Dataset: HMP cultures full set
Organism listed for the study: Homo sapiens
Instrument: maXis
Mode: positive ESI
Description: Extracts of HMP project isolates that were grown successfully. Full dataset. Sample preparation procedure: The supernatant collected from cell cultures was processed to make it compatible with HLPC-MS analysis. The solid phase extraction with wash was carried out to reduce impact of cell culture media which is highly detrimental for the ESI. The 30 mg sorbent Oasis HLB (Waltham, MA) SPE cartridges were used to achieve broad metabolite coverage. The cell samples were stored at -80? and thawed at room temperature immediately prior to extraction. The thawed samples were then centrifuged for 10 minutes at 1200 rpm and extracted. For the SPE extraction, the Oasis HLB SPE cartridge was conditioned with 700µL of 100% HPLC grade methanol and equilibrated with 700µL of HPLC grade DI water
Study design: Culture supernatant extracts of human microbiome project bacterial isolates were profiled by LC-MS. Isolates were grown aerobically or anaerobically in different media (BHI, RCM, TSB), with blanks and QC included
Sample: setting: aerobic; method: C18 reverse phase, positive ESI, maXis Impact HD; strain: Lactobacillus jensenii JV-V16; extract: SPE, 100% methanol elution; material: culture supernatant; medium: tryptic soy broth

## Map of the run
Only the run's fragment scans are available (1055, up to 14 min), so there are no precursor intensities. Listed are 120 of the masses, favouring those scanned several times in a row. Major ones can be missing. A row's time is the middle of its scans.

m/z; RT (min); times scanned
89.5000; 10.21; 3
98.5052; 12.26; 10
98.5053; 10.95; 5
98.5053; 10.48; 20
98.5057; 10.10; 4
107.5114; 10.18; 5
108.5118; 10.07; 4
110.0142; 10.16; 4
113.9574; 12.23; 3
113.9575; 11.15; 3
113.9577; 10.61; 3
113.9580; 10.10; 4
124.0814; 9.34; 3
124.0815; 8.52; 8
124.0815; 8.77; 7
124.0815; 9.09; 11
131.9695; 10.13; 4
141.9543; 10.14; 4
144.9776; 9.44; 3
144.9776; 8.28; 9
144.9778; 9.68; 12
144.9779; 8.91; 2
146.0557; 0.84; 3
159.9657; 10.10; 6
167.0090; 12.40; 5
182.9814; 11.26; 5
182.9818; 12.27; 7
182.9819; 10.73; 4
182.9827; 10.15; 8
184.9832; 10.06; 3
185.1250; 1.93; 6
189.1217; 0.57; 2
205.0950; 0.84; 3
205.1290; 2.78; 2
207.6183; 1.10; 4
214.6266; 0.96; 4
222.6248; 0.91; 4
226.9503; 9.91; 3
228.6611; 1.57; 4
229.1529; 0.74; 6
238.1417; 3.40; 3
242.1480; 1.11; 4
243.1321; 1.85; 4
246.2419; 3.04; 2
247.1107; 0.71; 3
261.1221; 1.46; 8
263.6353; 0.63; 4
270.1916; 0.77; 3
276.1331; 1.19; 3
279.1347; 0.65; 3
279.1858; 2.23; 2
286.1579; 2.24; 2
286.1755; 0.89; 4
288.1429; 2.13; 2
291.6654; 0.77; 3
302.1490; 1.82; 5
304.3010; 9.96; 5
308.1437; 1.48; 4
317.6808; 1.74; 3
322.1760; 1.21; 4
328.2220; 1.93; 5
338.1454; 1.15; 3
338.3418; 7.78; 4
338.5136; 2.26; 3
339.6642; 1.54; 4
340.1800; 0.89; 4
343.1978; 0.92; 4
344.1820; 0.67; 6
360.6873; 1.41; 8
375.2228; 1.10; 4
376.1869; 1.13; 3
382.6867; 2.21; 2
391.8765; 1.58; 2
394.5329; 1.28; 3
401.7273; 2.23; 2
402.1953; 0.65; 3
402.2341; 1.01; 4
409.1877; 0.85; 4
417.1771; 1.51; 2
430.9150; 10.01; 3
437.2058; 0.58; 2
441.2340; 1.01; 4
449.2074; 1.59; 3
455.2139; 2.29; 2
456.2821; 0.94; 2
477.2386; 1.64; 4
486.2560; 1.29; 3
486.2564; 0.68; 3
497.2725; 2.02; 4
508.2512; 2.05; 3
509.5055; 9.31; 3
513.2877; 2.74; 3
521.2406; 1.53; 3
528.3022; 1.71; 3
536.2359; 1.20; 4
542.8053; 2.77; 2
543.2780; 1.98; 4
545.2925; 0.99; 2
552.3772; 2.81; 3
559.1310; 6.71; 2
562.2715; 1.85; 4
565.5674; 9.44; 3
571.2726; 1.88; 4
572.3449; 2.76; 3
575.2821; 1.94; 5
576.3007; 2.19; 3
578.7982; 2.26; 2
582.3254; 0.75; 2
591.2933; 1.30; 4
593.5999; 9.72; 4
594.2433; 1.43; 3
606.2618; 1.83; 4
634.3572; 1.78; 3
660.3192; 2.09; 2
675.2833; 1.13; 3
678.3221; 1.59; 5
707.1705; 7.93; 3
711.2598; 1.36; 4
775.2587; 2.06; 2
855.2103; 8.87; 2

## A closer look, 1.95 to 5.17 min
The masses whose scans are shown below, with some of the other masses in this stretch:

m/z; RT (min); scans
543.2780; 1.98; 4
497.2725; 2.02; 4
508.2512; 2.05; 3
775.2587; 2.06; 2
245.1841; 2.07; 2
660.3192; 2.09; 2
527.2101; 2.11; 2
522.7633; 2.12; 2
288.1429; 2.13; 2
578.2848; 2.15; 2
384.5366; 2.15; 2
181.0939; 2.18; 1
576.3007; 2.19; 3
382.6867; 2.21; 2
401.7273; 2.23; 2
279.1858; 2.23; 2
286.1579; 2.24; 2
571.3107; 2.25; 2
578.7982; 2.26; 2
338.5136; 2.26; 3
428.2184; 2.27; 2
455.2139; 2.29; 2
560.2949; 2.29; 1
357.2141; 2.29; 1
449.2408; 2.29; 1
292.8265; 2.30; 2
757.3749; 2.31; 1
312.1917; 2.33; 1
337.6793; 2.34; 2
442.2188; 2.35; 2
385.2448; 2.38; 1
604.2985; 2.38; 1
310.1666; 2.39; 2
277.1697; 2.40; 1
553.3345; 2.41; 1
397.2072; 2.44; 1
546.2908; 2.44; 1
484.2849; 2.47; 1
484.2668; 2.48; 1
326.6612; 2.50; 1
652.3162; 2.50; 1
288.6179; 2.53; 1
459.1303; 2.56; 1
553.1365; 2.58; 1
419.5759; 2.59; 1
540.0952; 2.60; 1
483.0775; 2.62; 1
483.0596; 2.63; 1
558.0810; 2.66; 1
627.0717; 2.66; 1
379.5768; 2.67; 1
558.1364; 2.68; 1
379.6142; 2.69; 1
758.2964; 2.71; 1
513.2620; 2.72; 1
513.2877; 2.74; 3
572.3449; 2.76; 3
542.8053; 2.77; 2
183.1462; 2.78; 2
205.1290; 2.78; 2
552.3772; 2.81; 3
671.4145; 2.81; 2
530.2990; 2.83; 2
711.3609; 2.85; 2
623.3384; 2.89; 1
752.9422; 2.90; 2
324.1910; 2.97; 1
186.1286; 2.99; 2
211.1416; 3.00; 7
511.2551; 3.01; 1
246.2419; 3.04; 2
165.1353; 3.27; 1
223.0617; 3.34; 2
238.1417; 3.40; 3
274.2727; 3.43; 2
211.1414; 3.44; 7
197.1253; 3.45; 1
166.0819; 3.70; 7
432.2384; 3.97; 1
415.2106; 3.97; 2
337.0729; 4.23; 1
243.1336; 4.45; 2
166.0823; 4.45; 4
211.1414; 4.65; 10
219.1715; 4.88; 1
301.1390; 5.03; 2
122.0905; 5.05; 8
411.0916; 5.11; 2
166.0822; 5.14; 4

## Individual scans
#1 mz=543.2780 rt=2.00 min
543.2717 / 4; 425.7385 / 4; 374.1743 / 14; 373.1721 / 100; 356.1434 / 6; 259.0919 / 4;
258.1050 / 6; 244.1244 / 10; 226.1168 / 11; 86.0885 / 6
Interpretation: Likely formula C23H38N6O9 ([M+H]+, ion C23H39N6O9+). Estimated probability 0.96.
Peak formulas, by exact mass:
244.1244: C5H18N5O6+
356.1434: C15H22N3O7+ (loss of C8H17N3O2)
543.2717: C23H39N6O9+ precursor
Candidates for C23H38N6O9 [M+H]+, with the chance of each:
CCC(C)C(NC(=O)CN)C(=O)N1CCCC1C(=O)NC(CCC(N)=O)C(=O)NC(CCC(=O)O)C(=O)O (in silico) 0.12
CC(C)CC(NC(=O)CN)C(=O)N1CCCC1C(=O)NC(CCC(N)=O)C(=O)NC(CCC(=O)O)C(=O)O (in silico) 0.09
not listed 0.79

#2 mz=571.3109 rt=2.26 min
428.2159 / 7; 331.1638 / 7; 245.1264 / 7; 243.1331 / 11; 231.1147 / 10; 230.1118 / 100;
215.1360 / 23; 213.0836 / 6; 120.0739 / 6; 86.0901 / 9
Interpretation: Likely formula C25H42N6O9 ([M+H]+, ion C25H43N6O9+). Estimated probability 0.95.
Peak formulas, by exact mass:
230.1118: C9H16N3O4+
331.1638: C18H23N2O4+
Candidates for C25H42N6O9 [M+H]+, with the chance of each:
CCC(C)C(NC(=O)C(N)CCC(=O)O)C(=O)NC(C(=O)N1CCCC1C(=O)NC(CC(N)=O)C(=O)O)C(C)C 0.49
not listed 0.51

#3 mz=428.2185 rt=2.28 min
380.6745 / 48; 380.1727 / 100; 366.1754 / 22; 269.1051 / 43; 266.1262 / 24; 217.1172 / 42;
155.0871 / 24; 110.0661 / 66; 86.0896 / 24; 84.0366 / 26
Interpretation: Ion formula C23H30N3O5+; adduct and structure open. Possibly formed in the source. Estimated probability 0.90.
Peak formulas, by exact mass:
217.1172: C9H17N2O4+
266.1262: C16H16N3O+ (loss of C7H14O4)
269.1051: C16H15NO3+•
380.1727: C22H24N2O4+•

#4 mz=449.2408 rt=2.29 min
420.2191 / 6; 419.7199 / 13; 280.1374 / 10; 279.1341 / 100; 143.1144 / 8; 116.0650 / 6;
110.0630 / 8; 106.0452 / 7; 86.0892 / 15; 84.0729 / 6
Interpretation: Tentative composition C22H33N4O6+. Estimated probability 0.51.
Peak formulas, by exact mass:
279.1341: C14H19N2O4+ (loss of C8H14N2O2)

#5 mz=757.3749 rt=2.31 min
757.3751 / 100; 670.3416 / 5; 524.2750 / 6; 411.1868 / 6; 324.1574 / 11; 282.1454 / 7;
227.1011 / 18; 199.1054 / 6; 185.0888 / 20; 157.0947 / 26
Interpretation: Likely formula C32H52N8O13 ([M+H]+, ion C32H53N8O13+). Estimated probability 0.73.
Peak formulas, by exact mass:
227.1011: C10H15N2O4+
757.3751: C32H53N8O13+ precursor

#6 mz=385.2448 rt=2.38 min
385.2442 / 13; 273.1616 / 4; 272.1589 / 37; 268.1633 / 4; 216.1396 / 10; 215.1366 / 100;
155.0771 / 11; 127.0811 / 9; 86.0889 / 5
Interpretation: Ion formula C18H33N4O5+; adduct and structure open. A better scan would help confirm this.

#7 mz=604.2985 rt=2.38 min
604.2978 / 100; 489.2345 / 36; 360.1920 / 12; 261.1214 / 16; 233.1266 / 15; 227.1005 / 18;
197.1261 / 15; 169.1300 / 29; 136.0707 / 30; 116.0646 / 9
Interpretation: Likely beta-casochemotide-1, CC(C)C(NC(=O)C1CCCN1C(=O)C(N)Cc1ccc(O)cc1)C(=O)NC(CCC(=O)O)C(=O)N1CCCC1C(=O)O or a close isomer (C29H41N5O9, [M+H]+). Estimated probability 0.77. Likely class: Polypeptides.
Peak formulas, by exact mass:
136.0707: C3H10N3O3+
197.1261: C8H15N5O+•
261.1214: C14H17N2O3+
489.2345: C24H33N4O7+ (loss of C5H9NO2)
604.2978: C29H42N5O9+ precursor

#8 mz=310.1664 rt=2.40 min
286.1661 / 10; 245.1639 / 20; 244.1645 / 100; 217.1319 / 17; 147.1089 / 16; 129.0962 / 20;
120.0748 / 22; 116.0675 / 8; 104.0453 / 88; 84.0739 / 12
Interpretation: Candidate ion formulas, none certain: C16H24NO5+, score 0.13.

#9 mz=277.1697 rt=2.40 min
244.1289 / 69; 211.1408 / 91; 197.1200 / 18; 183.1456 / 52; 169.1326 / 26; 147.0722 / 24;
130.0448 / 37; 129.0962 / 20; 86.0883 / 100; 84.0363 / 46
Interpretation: Tentative composition C19H21N2+. A better scan would help confirm this. Much of the strong signal is not assigned to this ion.

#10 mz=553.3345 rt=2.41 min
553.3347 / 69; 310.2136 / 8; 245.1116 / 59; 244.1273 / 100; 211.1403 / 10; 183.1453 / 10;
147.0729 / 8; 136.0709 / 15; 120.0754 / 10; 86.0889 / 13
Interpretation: Likely formula C26H44N6O7 ([M+H]+, ion C26H45N6O7+). Estimated probability 0.92. Likely class: Peptidomimetics. A better scan would help confirm this.
Peak formulas, by exact mass:
136.0709: C3H10N3O3+
211.1403: C6H19N4O4+
244.1273: C10H18N3O4+
245.1116: C10H17N2O5+
553.3347: C26H45N6O7+ precursor

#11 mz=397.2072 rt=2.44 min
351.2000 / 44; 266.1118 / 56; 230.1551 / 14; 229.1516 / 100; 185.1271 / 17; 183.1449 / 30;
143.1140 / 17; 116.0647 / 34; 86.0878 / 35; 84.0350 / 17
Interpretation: Likely formula C18H28N4O6 ([M+H]+, ion C18H29N4O6+).

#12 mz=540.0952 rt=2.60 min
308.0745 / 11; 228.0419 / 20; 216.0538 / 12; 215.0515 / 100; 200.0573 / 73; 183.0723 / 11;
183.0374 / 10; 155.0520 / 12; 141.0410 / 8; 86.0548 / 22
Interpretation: Tentative composition C22H26N3O7S3+. Estimated probability 0.69.
Peak formulas, by exact mass:
155.0520: C8H11OS+
200.0573: C5H14NO5S+
Candidates for C22H25N3O7S3 [M+H]+, with the chance of each:
CN(C)S(=O)(=O)c1cc(O)c2ccc3c(S(=O)(=O)N(C)C)cc(S(=O)(=O)N(C)C)c4ccc1c2c34 0.21
not listed 0.79

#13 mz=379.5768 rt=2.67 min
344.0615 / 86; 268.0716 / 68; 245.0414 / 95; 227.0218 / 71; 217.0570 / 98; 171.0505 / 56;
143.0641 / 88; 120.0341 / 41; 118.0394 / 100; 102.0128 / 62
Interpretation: No confident match or formula.

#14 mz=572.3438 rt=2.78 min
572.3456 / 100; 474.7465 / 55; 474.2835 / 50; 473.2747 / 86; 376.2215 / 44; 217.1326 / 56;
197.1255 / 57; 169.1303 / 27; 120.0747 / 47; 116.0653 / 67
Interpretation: Tentatively CC(C)CC(NC(=O)C(Cc1ccccc1)NC(=O)C1CCCN1C(=O)C1CCCN1C(=O)C(N)C(C)C)C(=O)O or a related isomer (C30H45N5O6, [M+H]+). A better scan would help confirm this. Estimated probability 0.50.
Peak formulas, by exact mass:
197.1255: C8H15N5O+•
217.1326: C13H17N2O+
376.2215: C20H30N3O4+ (loss of C10H16N2O2)
473.2747: C25H37N4O5+ (loss of C5H9NO)
572.3456: C30H46N5O6+ precursor
Candidates for C30H45N5O6 [M+H]+, with the chance of each:
CC(C)CC(NC(=O)C(Cc1ccccc1)NC(=O)C1CCCN1C(=O)C1CCCN1C(=O)C(N)C(C)C)C(=O)O 0.16
not listed 0.84

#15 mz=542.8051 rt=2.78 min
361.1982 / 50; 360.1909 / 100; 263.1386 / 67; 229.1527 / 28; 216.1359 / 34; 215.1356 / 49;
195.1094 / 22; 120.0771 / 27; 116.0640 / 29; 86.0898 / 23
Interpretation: Unknown.

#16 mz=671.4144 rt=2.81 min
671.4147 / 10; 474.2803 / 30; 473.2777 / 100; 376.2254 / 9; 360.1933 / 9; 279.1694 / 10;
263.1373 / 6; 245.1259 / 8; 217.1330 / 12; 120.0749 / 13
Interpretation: Tentatively CC(C)CC(NC(=O)C(Cc1ccccc1)NC(=O)C1CCCN1C(=O)C1CCCN1C(=O)C(NC(=O)C(N)C(C)C)C(C)C)C(=O)O or a related isomer (C35H54N6O7, [M+H]+). Estimated probability 0.57.
Peak formulas, by exact mass:
217.1330: C13H17N2O+
263.1373: C14H19N2O3+
279.1694: C15H23N2O3+
376.2254: C25H30NO2+
473.2777: C25H37N4O5+ (loss of C10H18N2O2)
671.4147: C35H55N6O7+ precursor

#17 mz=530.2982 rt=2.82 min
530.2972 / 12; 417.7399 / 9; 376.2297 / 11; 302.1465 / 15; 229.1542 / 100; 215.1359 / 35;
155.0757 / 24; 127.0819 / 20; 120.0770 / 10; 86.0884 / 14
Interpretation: Likely formula C27H39N5O6 ([M+H]+, ion C27H40N5O6+). Estimated probability 0.89. Likely class: Polypeptides. A better scan would help confirm this.
Peak formulas, by exact mass:
120.0770: C3H10N3O2+
229.1542: C11H21N2O3+
530.2972: C27H40N5O6+ precursor
Candidates for C27H39N5O6 [M+H]+, with the chance of each:
CCC(C)C(NC(=O)C1CCCN1C(=O)C(Cc1ccccc1)NC(=O)C1CCCN1C(=O)CN)C(=O)O 0.40
CC(C)CC(NC(=O)C1CCCN1C(=O)C(Cc1ccccc1)NC(=O)C1CCCN1C(=O)CN)C(=O)O 0.17
not listed 0.43

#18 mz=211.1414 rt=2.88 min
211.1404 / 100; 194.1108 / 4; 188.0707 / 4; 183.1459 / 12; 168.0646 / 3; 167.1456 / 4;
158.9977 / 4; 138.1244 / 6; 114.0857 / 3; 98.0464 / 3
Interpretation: Precursor loses CO to 183.1459.

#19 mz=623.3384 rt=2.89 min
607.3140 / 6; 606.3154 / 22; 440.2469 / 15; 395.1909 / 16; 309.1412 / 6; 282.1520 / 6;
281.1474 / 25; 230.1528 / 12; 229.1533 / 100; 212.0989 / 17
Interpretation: Likely formula C29H46N6O9 ([M+H]+, ion C29H47N6O9+). Estimated probability 0.77.
Peak formulas, by exact mass:
229.1533: C11H21N2O3+
230.1528: C15H20NO+
395.1909: C18H27N4O6+
440.2469: C20H34N5O6+ (loss of C9H13NO3)
606.3154: C29H44N5O9+ (loss of NH3)

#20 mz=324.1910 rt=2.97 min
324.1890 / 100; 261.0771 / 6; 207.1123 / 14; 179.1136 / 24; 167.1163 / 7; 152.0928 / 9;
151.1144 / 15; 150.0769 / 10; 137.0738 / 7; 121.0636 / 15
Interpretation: Ion formula C16H26N3O4+; adduct and structure open. A better scan would help confirm this.

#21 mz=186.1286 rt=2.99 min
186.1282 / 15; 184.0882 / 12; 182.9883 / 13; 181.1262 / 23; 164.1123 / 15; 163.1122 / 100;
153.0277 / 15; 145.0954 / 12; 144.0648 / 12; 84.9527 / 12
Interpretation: Not annotated.

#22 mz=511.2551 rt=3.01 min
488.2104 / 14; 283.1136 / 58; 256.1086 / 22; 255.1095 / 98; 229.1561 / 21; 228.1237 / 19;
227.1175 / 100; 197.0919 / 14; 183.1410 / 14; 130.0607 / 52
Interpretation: Likely formula C27H34N4O6 ([M+H]+, ion C27H35N4O6+). A better scan would help confirm this. Estimated probability 0.90.
Peak formulas, by exact mass:
130.0607: C4H8N3O2+
197.0919: C9H13N2O3+
227.1175: C14H15N2O+
229.1561: C14H19N3+•
283.1136: C12H17N3O5+•

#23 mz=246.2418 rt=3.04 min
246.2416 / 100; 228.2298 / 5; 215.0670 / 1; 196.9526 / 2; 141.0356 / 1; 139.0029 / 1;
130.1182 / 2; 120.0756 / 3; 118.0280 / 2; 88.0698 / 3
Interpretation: Tentative composition C14H32NO2+.

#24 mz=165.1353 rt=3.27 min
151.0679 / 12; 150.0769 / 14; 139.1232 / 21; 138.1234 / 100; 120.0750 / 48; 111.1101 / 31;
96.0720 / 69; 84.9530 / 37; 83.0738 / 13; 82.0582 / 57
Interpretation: Precursor loses HCN to 138.1234.

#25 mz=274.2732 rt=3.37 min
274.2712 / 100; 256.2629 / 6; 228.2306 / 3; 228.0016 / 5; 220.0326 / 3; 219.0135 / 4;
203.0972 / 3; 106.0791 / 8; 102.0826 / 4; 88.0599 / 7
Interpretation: Tentative composition C16H36NO2+.

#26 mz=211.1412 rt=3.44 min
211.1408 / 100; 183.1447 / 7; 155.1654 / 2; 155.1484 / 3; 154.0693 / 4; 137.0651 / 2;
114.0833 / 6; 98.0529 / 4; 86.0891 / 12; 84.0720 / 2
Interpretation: Precursor loses CO to 183.1447.

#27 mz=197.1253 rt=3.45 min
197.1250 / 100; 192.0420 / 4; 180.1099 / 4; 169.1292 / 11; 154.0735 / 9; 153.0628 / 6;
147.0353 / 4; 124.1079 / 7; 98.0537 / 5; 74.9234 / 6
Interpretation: Precursor loses CO to 169.1292.

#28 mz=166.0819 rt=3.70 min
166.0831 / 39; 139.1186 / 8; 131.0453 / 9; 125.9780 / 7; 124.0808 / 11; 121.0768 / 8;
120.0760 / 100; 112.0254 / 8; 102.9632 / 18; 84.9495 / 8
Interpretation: Candidate ion formulas, none certain: C4H12N3O4+, score 0.64. If right, neutral C4H11N3O4, [M+H]+. Under C4H12N3O4+: assigned product ions: 131.0453 C4H7N2O3+, 120.0760 C3H10N3O2+. Precursor loses CH2O2 to 120.0760.

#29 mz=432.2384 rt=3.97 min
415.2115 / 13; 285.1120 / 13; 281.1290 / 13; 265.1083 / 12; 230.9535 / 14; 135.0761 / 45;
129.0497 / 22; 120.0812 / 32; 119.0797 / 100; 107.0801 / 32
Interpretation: Tentative composition C24H34NO6+. A better scan would help confirm this. Much of the strong signal is not assigned to this ion.

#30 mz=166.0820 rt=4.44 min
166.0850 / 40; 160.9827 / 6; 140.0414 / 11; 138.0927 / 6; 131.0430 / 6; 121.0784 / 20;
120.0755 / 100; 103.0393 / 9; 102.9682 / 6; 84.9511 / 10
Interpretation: Candidate ion formulas, none certain: C4H12N3O4+, score 0.26. Precursor loses CH2O2 to 120.0755.

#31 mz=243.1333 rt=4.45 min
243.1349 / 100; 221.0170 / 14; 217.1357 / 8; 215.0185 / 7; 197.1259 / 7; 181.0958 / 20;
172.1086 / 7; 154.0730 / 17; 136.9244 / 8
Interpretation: Tentative composition C11H19N2O4+.

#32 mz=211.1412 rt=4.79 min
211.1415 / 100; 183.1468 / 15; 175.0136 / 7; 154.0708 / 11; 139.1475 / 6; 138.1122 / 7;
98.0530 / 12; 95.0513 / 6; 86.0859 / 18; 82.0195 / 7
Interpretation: Precursor loses CO to 183.1468.

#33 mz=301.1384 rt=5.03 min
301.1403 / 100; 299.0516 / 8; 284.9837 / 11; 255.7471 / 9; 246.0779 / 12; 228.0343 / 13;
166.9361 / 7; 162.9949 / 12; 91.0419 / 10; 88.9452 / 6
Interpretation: Tentative composition C16H22NaO4+. A better scan would help confirm this.

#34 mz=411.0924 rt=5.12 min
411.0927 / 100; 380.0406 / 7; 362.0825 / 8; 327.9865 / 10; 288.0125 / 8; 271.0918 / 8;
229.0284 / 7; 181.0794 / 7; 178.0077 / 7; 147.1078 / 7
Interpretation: Tentative composition C20H15F3N2NaO3+. Another ion of the same compound would help confirm this.

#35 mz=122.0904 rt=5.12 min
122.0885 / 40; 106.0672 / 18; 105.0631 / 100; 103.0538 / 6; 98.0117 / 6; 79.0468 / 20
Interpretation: Precursor loses NH3 to 105.0631.

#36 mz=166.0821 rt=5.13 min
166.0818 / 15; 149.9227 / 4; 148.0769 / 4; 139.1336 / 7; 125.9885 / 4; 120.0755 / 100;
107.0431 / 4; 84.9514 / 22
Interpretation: Candidate ion formulas, none certain: C4H12N3O4+, score 0.14. Precursor loses CH2O2 to 120.0755.

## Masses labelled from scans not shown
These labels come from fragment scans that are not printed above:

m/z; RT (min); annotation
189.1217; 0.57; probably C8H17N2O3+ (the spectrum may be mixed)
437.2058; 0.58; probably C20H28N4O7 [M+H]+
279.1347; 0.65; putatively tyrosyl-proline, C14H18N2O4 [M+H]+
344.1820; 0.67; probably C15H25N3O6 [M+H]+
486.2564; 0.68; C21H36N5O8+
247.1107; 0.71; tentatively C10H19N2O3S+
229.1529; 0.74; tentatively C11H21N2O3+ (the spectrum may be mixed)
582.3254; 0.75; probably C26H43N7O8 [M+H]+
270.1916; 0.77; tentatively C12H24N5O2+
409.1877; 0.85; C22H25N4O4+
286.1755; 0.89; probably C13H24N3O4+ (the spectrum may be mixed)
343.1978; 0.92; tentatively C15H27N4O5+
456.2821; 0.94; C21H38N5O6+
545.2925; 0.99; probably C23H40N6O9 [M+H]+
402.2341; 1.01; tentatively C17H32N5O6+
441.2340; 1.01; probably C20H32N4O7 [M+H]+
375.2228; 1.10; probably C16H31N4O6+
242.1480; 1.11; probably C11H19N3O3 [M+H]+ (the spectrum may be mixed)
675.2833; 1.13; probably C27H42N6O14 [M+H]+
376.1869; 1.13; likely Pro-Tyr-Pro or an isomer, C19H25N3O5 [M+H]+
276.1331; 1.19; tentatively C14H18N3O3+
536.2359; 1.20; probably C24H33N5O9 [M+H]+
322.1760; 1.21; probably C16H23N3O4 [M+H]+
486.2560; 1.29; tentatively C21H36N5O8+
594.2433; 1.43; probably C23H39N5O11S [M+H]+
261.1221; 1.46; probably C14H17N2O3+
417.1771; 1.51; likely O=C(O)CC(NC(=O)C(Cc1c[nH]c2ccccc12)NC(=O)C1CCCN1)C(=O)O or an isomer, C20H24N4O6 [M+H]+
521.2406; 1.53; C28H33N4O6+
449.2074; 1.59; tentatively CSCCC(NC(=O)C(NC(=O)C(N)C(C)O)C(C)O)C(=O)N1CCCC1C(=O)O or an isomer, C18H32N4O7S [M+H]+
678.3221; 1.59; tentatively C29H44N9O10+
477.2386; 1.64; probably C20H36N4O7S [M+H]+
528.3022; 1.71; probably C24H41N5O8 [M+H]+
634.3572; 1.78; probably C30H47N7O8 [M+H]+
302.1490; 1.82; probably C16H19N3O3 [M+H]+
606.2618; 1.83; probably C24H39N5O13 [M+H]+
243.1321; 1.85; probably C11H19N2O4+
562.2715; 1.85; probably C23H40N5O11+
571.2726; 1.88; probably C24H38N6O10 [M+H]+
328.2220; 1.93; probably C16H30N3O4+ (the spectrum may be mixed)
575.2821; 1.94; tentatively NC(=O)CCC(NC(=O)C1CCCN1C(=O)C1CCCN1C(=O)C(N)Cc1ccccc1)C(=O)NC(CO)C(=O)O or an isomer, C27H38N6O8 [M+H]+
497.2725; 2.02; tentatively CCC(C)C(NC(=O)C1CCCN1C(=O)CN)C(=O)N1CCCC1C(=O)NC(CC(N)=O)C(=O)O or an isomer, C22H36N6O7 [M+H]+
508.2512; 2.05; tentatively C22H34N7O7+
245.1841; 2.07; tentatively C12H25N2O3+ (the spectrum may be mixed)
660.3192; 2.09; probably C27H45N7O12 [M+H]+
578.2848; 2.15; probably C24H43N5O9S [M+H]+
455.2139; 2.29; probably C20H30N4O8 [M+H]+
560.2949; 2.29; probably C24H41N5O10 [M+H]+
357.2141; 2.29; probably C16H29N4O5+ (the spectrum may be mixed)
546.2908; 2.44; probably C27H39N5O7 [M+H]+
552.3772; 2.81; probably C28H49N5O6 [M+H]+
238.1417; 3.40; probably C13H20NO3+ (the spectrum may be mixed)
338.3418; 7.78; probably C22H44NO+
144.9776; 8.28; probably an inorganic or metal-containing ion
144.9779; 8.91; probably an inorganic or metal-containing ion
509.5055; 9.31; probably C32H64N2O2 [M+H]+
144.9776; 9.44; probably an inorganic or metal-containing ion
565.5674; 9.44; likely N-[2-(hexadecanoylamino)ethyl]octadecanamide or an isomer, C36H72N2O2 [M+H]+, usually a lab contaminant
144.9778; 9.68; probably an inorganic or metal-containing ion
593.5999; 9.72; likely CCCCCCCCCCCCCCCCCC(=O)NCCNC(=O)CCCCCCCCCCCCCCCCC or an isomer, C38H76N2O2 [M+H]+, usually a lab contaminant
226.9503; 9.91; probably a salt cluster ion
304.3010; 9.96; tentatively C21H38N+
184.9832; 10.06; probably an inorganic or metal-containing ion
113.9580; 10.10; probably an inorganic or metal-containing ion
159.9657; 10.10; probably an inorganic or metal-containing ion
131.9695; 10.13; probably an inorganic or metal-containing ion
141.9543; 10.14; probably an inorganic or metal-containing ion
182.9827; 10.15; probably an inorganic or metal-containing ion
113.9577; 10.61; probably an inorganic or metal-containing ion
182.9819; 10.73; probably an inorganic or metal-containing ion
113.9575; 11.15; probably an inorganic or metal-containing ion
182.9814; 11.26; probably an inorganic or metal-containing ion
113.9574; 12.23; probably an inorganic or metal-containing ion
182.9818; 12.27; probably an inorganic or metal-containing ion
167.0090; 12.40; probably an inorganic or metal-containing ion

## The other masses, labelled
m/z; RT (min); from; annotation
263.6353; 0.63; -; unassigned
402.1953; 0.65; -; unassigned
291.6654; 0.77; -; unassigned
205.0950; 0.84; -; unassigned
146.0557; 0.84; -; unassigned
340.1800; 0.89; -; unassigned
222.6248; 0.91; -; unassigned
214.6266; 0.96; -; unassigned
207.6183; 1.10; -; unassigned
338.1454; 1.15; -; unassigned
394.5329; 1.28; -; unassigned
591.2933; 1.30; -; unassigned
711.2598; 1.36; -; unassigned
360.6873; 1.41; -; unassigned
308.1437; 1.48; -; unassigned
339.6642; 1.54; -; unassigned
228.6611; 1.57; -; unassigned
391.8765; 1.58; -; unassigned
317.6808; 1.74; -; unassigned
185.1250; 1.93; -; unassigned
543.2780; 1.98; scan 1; probably C23H38N6O9 [M+H]+
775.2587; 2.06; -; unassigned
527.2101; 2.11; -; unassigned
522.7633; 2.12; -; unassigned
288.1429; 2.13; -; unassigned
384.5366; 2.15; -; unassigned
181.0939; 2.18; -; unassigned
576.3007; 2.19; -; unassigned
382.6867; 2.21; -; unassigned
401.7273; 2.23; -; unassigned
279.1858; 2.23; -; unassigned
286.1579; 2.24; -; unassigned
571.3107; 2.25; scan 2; probably C25H42N6O9 [M+H]+
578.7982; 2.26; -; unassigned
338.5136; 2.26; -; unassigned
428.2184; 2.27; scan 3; probably C23H30N3O5+
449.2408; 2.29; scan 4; tentatively C22H33N4O6+
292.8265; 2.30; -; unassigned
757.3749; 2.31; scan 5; probably C32H52N8O13 [M+H]+
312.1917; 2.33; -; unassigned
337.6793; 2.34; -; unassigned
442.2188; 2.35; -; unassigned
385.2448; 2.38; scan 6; probably C18H33N4O5+
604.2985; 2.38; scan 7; likely beta-casochemotide-1 or an isomer, C29H41N5O9 [M+H]+
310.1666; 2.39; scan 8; unassigned
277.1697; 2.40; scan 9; tentatively C19H21N2+ (the spectrum may be mixed)
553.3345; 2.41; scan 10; probably C26H44N6O7 [M+H]+
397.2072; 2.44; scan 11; probably C18H28N4O6 [M+H]+
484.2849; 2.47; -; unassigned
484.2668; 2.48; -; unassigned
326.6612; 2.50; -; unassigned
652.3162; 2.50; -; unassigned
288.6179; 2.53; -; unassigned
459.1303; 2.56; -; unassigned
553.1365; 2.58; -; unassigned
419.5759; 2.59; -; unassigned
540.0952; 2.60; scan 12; tentatively C22H26N3O7S3+
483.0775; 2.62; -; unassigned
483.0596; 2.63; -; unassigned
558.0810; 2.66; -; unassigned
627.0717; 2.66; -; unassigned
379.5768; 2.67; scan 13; unassigned
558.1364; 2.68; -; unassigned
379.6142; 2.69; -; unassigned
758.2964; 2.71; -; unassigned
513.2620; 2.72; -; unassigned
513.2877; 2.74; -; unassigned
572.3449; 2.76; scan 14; tentatively CC(C)CC(NC(=O)C(Cc1ccccc1)NC(=O)C1CCCN1C(=O)C1CCCN1C(=O)C(N)C(C)C)C(=O)O or an isomer, C30H45N5O6 [M+H]+
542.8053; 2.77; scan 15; unassigned
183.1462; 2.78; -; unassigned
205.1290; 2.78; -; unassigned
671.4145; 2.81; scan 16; tentatively CC(C)CC(NC(=O)C(Cc1ccccc1)NC(=O)C1CCCN1C(=O)C1CCCN1C(=O)C(NC(=O)C(N)C(C)C)C(C)C)C(=O)O or an isomer, C35H54N6O7 [M+H]+
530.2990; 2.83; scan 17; probably C27H39N5O6 [M+H]+
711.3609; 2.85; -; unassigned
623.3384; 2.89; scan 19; probably C29H46N6O9 [M+H]+
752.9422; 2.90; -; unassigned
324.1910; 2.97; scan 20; probably C16H26N3O4+
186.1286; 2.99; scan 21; unassigned
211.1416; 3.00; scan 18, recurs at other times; unassigned (perhaps background, or a peak's tail)
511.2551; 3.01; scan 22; probably C27H34N4O6 [M+H]+
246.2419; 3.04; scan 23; tentatively C14H32NO2+
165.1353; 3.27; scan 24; unassigned
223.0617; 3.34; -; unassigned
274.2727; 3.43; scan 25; tentatively C16H36NO2+
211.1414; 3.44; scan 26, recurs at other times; unassigned (perhaps background, or a peak's tail)
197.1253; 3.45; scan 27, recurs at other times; unassigned (perhaps background, or a peak's tail)
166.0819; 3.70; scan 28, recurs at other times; unassigned (perhaps background, or a peak's tail)
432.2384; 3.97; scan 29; tentatively C24H34NO6+ (the spectrum may be mixed)
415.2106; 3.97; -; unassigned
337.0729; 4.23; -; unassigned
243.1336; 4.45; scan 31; tentatively C11H19N2O4+
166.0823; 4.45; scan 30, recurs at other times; unassigned (perhaps background, or a peak's tail)
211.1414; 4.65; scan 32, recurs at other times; unassigned (perhaps background, or a peak's tail)
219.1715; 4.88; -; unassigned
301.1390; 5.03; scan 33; tentatively C16H22NaO4+
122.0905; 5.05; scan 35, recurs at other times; unassigned (perhaps background, or a peak's tail)
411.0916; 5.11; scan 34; tentatively C20H15F3N2NaO3+
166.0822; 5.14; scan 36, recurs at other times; unassigned (perhaps background, or a peak's tail)
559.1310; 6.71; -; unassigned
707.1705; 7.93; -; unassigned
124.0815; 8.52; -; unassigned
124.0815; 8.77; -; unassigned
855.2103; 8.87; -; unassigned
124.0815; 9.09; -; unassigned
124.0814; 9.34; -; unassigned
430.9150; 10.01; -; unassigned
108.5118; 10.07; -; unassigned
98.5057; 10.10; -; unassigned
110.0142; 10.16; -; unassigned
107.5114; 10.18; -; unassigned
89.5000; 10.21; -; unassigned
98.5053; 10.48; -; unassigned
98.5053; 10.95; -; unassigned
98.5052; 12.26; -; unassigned